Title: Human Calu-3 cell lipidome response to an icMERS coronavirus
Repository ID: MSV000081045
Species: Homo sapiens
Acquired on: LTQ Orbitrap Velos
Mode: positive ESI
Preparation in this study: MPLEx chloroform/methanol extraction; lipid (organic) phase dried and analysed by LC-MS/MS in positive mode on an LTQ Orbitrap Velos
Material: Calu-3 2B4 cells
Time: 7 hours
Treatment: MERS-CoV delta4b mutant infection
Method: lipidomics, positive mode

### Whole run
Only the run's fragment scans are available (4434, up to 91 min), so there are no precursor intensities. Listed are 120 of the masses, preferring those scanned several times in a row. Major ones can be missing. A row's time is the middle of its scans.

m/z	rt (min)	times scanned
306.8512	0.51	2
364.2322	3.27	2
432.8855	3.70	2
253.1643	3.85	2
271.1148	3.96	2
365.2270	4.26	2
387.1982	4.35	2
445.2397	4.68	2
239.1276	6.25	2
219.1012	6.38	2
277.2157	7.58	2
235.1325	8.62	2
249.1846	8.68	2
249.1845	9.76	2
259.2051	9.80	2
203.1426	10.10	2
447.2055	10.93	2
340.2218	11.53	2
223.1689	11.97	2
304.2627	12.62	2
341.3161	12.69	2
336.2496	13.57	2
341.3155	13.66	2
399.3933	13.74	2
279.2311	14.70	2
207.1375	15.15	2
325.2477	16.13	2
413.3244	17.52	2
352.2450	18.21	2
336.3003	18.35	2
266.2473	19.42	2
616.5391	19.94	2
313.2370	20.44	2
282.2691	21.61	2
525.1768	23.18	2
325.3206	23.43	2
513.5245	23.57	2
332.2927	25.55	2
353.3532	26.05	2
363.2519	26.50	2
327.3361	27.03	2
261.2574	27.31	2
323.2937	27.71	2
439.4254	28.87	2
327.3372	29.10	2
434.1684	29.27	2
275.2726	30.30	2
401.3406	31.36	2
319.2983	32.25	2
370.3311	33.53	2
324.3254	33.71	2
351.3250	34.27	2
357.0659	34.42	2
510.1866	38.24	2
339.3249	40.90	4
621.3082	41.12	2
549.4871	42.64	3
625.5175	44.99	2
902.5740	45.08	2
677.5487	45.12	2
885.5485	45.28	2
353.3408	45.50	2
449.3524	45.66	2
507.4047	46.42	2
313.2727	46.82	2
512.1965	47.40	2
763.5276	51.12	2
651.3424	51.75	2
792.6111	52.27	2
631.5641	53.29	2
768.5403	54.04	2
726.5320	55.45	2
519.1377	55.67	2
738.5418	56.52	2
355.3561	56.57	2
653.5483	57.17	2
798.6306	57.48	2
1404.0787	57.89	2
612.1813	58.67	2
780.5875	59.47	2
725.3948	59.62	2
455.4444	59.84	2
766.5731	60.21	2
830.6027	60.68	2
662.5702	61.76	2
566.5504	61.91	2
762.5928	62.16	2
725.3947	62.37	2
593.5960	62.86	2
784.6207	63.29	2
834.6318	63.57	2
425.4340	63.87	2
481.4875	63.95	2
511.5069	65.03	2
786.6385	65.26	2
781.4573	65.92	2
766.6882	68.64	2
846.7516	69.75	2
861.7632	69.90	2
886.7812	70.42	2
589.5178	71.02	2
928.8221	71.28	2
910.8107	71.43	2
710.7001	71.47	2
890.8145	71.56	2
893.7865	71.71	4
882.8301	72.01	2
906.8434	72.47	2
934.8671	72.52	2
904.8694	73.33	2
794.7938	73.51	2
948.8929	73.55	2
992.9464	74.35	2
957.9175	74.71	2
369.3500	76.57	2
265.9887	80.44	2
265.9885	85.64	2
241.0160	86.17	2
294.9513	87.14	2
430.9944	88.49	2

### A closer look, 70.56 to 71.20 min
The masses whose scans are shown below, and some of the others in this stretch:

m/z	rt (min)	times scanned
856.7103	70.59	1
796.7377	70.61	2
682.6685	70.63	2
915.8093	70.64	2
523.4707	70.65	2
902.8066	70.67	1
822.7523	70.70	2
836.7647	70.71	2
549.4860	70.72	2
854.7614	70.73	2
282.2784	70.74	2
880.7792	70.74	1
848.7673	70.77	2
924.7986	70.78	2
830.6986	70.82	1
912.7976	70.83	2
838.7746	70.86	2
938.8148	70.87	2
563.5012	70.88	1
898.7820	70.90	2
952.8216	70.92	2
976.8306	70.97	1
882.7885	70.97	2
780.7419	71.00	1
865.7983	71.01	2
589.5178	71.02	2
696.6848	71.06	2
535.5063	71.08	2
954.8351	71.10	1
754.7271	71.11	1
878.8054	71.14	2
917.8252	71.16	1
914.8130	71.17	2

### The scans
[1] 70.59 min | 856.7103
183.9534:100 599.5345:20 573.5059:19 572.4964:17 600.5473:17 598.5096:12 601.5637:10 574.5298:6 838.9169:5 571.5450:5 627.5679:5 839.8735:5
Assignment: Best ion formula, uncertain: C50H99NO7P+. This scan alone may not settle the call.

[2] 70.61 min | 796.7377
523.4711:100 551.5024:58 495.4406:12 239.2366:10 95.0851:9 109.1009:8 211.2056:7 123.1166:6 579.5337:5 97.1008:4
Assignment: Level 3: TG 46:0 | C49H94O6 | [M+NH4]+. Only the total of carbons and double bonds is known.
Assigned peaks:
- 95.0851: C7H11+
- 97.1008: C7H13+
- 109.1009: C8H13+
- 123.1166: C9H15+
- 211.2056: C14H27O+
- 239.2366: C16H31O+
- 495.4406: C31H59O4+
- 523.4711: C33H63O4+
- 551.5024: C35H67O4+
- 579.5337: C37H71O4+

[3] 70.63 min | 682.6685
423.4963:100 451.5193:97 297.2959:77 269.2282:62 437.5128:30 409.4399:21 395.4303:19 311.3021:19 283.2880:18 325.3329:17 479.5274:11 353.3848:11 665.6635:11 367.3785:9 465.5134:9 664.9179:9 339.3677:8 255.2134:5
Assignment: Best ion formula, uncertain: C43H88NO4+.

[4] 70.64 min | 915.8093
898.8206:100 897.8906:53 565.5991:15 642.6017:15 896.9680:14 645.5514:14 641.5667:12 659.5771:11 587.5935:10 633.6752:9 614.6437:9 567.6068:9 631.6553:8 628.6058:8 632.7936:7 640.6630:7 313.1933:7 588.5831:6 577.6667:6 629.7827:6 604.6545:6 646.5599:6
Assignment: Best ion formula, uncertain: C57H107N2O6+. This ion alone may not settle the call.

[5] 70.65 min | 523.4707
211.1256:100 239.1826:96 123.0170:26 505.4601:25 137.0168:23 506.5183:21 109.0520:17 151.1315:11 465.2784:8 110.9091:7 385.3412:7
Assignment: Composition C33H63O4+; not identified further. This scan alone may not settle the call.

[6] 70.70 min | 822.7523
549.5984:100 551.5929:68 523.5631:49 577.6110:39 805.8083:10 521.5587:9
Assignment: Best ion formula, uncertain: C51H100NO6+. This scan alone may not settle the call.

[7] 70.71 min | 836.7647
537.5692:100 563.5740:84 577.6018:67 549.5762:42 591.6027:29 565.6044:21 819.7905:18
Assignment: Best ion formula, uncertain: C52H102NO6+. This scan alone may not settle the call.

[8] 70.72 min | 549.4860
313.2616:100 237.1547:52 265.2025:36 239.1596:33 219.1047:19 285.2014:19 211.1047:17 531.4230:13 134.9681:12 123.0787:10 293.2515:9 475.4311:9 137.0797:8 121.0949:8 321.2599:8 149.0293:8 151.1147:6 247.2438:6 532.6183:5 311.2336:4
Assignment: Composition C35H65O4+; not identified further. This scan alone may not settle the call.

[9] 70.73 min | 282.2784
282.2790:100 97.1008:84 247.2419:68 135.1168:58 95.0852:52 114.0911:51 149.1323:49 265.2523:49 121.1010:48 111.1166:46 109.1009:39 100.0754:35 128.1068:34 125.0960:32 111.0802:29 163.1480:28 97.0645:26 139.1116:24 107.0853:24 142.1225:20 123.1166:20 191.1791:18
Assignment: A weak lead: FA 18:1 amide, C18H35NO, [M+H]+.
Assigned peaks:
- 95.0852: C7H11+
- 97.0645: C6H9O+
- 97.1008: C7H13+
- 100.0754: C5H10NO+
- 107.0853: C8H11+
- 109.1009: C8H13+
- 111.0802: C7H11O+
- 111.1166: C8H15+
- 114.0911: C6H12NO+
- 121.1010: C9H13+
- 123.1166: C9H15+
- 125.0960: C8H13O+
- 128.1068: C7H14NO+
- 135.1168: C10H15+
- 139.1116: C9H15O+
- 142.1225: C8H16NO+
- 149.1323: C11H17+
- 247.2419: C18H31+
- 265.2523: C18H33O+
- 282.2790: C18H36NO+ precursor

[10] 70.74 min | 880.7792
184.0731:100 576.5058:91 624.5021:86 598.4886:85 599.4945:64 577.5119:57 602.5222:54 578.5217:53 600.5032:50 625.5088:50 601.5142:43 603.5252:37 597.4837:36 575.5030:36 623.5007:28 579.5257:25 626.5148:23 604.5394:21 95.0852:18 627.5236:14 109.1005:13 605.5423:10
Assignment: By mass alone: 109.1005 C8H13+, 95.0852 C7H11+.

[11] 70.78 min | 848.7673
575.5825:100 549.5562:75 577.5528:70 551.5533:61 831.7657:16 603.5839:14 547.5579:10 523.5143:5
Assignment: Best ion formula, uncertain: C53H102NO6+. This scan alone may not settle the call.

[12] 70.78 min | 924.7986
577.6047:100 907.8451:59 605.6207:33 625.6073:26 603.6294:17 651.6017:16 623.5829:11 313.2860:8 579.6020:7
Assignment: Composition C59H106NO6+; not identified further. This scan alone may not settle the call.

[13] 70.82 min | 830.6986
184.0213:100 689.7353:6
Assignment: Best ion formula, uncertain: C48H97NO7P+. This scan alone may not settle the call. Much of the strong signal is not assigned to this ion.

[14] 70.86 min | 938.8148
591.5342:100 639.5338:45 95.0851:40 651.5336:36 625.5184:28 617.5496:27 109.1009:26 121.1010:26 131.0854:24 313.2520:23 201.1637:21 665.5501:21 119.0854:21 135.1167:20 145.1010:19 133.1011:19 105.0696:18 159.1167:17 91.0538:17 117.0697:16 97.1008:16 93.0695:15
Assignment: Lipid: TG 57:6 (C60H104O6, [M+NH4]+).
Assigned peaks:
- 91.0538: C7H7+
- 93.0695: C7H9+
- 95.0851: C7H11+
- 97.1008: C7H13+
- 105.0696: C8H9+
- 109.1009: C8H13+
- 117.0697: C9H9+
- 119.0854: C9H11+
- 121.1010: C9H13+
- 131.0854: C10H11+
- 133.1011: C10H13+
- 135.1167: C10H15+
- 145.1010: C11H13+
- 159.1167: C12H15+
- 201.1637: C15H21+
- 313.2520: C22H33O+
- 591.5342: C38H71O4+
- 617.5496: C40H73O4+
- 625.5184: C41H69O4+
- 639.5338: C42H71O4+
- 651.5336: C43H71O4+
- 665.5501: C44H73O4+

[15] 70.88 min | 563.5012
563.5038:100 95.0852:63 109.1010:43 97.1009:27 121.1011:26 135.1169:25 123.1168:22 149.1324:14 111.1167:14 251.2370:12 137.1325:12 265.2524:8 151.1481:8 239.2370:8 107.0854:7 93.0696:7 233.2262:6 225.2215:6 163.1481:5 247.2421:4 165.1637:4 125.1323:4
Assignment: Composition C36H67O4+; not identified further. Likely class: Glycerolipids.
Assigned peaks:
- 93.0696: C7H9+
- 95.0852: C7H11+
- 97.1009: C7H13+
- 107.0854: C8H11+
- 109.1010: C8H13+
- 111.1167: C8H15+
- 121.1011: C9H13+
- 123.1168: C9H15+
- 125.1323: C9H17+
- 135.1169: C10H15+
- 137.1325: C10H17+
- 149.1324: C11H17+
- 151.1481: C11H19+
- 163.1481: C12H19+
- 165.1637: C12H21+
- 225.2215: C15H29O+
- 233.2262: C17H29+
- 239.2370: C16H31O+
- 247.2421: C18H31+
- 251.2370: C17H31O+
- 265.2524: C18H33O+
- 563.5038: C36H67O4+ precursor

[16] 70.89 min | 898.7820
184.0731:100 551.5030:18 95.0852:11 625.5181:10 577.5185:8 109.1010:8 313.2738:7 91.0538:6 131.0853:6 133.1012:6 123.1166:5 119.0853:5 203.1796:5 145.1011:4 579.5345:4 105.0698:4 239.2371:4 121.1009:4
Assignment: C57H100O6, seen as [M+NH4]+: TG 54:5. (triacylglycerol).
Assigned peaks:
- 91.0538: C7H7+
- 95.0852: C7H11+
- 105.0698: C8H9+
- 109.1010: C8H13+
- 119.0853: C9H11+
- 121.1009: C9H13+
- 123.1166: C9H15+
- 131.0853: C10H11+
- 133.1012: C10H13+
- 145.1011: C11H13+
- 203.1796: C15H23+
- 239.2371: C16H31O+
- 313.2738: C19H37O3+
- 551.5030: C35H67O4+
- 577.5185: C37H69O4+
- 579.5345: C37H71O4+
- 625.5181: C41H69O4+

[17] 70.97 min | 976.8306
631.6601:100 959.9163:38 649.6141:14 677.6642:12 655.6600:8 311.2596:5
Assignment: Composition C63H110NO6+; not identified further. Likely class: Glycerolipids.
Assigned peaks:
- 649.6141: C42H81O4+
- 655.6600: C42H87O4+

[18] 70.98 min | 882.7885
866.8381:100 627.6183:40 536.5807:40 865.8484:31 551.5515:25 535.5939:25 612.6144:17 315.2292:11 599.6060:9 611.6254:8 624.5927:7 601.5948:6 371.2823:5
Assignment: Best ion formula, uncertain: C57H104NO5+. This scan alone may not settle the call.

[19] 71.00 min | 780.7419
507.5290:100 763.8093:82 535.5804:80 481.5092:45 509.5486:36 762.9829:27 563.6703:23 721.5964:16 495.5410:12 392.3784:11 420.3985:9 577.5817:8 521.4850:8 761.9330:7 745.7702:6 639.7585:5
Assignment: Best ion formula, uncertain: C49H98NO5+.

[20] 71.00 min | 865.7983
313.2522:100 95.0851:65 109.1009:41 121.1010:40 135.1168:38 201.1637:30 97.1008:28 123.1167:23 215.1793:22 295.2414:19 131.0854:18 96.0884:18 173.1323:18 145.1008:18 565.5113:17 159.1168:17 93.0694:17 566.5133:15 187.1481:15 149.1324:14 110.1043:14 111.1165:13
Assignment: By mass alone: 173.1323 C13H17+, 159.1168 C12H15+, 149.1324 C11H17+, 145.1008 C11H13+, 135.1168 C10H15+, 131.0854 C10H11+, 123.1167 C9H15+, 121.1010 C9H13+, 111.1165 C8H15+, 109.1009 C8H13+, 97.1008 C7H13+, 95.0851 C7H11+, 93.0694 C7H9+.

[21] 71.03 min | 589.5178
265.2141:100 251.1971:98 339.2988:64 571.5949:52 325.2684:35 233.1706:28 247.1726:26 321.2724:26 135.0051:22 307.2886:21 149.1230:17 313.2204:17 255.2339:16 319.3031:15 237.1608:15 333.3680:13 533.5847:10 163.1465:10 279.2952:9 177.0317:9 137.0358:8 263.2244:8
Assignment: Composition C38H69O4+; not identified further. This scan alone may not settle the call.

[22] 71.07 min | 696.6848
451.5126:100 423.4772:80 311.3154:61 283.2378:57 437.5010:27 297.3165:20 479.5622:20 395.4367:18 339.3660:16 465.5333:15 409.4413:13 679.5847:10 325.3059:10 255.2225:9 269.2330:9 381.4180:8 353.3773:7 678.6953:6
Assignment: Best ion formula, uncertain: C44H90NO4+.

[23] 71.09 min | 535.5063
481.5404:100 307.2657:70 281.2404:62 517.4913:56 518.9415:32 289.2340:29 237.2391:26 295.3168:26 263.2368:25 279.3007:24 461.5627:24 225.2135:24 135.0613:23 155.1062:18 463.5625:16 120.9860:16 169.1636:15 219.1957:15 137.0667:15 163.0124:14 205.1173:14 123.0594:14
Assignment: By mass alone: 155.1062 C9H15O2+.

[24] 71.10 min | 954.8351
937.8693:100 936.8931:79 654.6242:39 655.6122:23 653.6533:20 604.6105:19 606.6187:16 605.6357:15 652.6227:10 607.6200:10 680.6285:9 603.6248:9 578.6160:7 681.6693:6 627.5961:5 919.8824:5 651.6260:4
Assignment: Best ion formula, uncertain: C61H110NO6+. What was isolated is the M+2 isotope of that ion.

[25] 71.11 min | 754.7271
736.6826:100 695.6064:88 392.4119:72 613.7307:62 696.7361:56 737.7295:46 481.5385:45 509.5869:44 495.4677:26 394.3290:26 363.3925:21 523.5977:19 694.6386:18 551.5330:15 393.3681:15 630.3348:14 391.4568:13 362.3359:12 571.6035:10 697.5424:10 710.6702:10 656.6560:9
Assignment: Best ion formula, uncertain: C47H96NO5+.

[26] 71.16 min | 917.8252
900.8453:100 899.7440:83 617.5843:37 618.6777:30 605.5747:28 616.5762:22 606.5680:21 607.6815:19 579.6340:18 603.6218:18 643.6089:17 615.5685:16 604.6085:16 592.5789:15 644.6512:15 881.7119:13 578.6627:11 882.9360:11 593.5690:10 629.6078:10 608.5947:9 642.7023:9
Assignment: Best ion formula, uncertain: C57H109N2O6+. This scan alone may not settle the call.

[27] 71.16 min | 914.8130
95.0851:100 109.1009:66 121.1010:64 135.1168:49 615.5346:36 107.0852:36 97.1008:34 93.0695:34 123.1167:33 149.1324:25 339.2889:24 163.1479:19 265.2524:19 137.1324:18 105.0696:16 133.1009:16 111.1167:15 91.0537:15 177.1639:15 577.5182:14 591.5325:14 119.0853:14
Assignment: Likely formula C58H104O6 ([M+NH4]+, ion C58H108NO6+). Likely class: Glycerolipids.
Assigned peaks:
- 91.0537: C7H7+
- 93.0695: C7H9+
- 95.0851: C7H11+
- 97.1008: C7H13+
- 105.0696: C8H9+
- 107.0852: C8H11+
- 109.1009: C8H13+
- 111.1167: C8H15+
- 119.0853: C9H11+
- 121.1010: C9H13+
- 123.1167: C9H15+
- 133.1009: C10H13+
- 135.1168: C10H15+
- 137.1324: C10H17+
- 149.1324: C11H17+
- 163.1479: C12H19+
- 177.1639: C13H21+
- 265.2524: C18H33O+
- 339.2889: C21H39O3+
- 577.5182: C37H69O4+
- 591.5325: C38H71O4+
- 615.5346: C40H71O4+

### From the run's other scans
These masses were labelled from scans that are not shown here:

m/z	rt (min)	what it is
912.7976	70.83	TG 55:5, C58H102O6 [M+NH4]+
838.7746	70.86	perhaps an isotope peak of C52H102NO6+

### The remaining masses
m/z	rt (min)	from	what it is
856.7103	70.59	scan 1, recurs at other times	tentatively C50H99NO7P+ (perhaps background, or a peak's tail)
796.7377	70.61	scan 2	TG 46:0, C49H94O6 [M+NH4]+
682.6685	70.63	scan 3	tentatively C43H88NO4+
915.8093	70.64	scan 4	tentatively C57H107N2O6+
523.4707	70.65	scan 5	probably C33H63O4+
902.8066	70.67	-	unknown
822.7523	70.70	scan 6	tentatively C51H100NO6+
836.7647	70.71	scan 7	tentatively C52H102NO6+
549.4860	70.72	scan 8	probably C35H65O4+
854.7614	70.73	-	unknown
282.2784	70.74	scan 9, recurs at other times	tentatively FA 18:1 amide, C18H35NO [M+H]+, usually a lab contaminant (perhaps background, or a peak's tail)
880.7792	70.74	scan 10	unknown
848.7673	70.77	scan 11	tentatively C53H102NO6+
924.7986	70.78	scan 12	probably C59H106NO6+
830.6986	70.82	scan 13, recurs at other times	tentatively C48H97NO7P+ (the spectrum may be mixed) (perhaps background, or a peak's tail)
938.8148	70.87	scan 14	TG 57:6, C60H104O6 [M+NH4]+
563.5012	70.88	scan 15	C36H67O4+
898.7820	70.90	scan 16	putatively TG 54:5, C57H100O6 [M+NH4]+
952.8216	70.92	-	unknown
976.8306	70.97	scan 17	C63H110NO6+
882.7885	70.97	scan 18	tentatively C57H104NO5+
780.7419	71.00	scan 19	tentatively C49H98NO5+
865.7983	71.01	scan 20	unknown
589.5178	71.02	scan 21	probably C38H69O4+
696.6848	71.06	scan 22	tentatively C44H90NO4+
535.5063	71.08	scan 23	unknown
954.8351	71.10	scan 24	perhaps an isotope peak of C61H110NO6+
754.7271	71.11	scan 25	tentatively C47H96NO5+
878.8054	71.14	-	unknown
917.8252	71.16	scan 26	tentatively C57H109N2O6+
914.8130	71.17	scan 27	probably C58H104O6 [M+NH4]+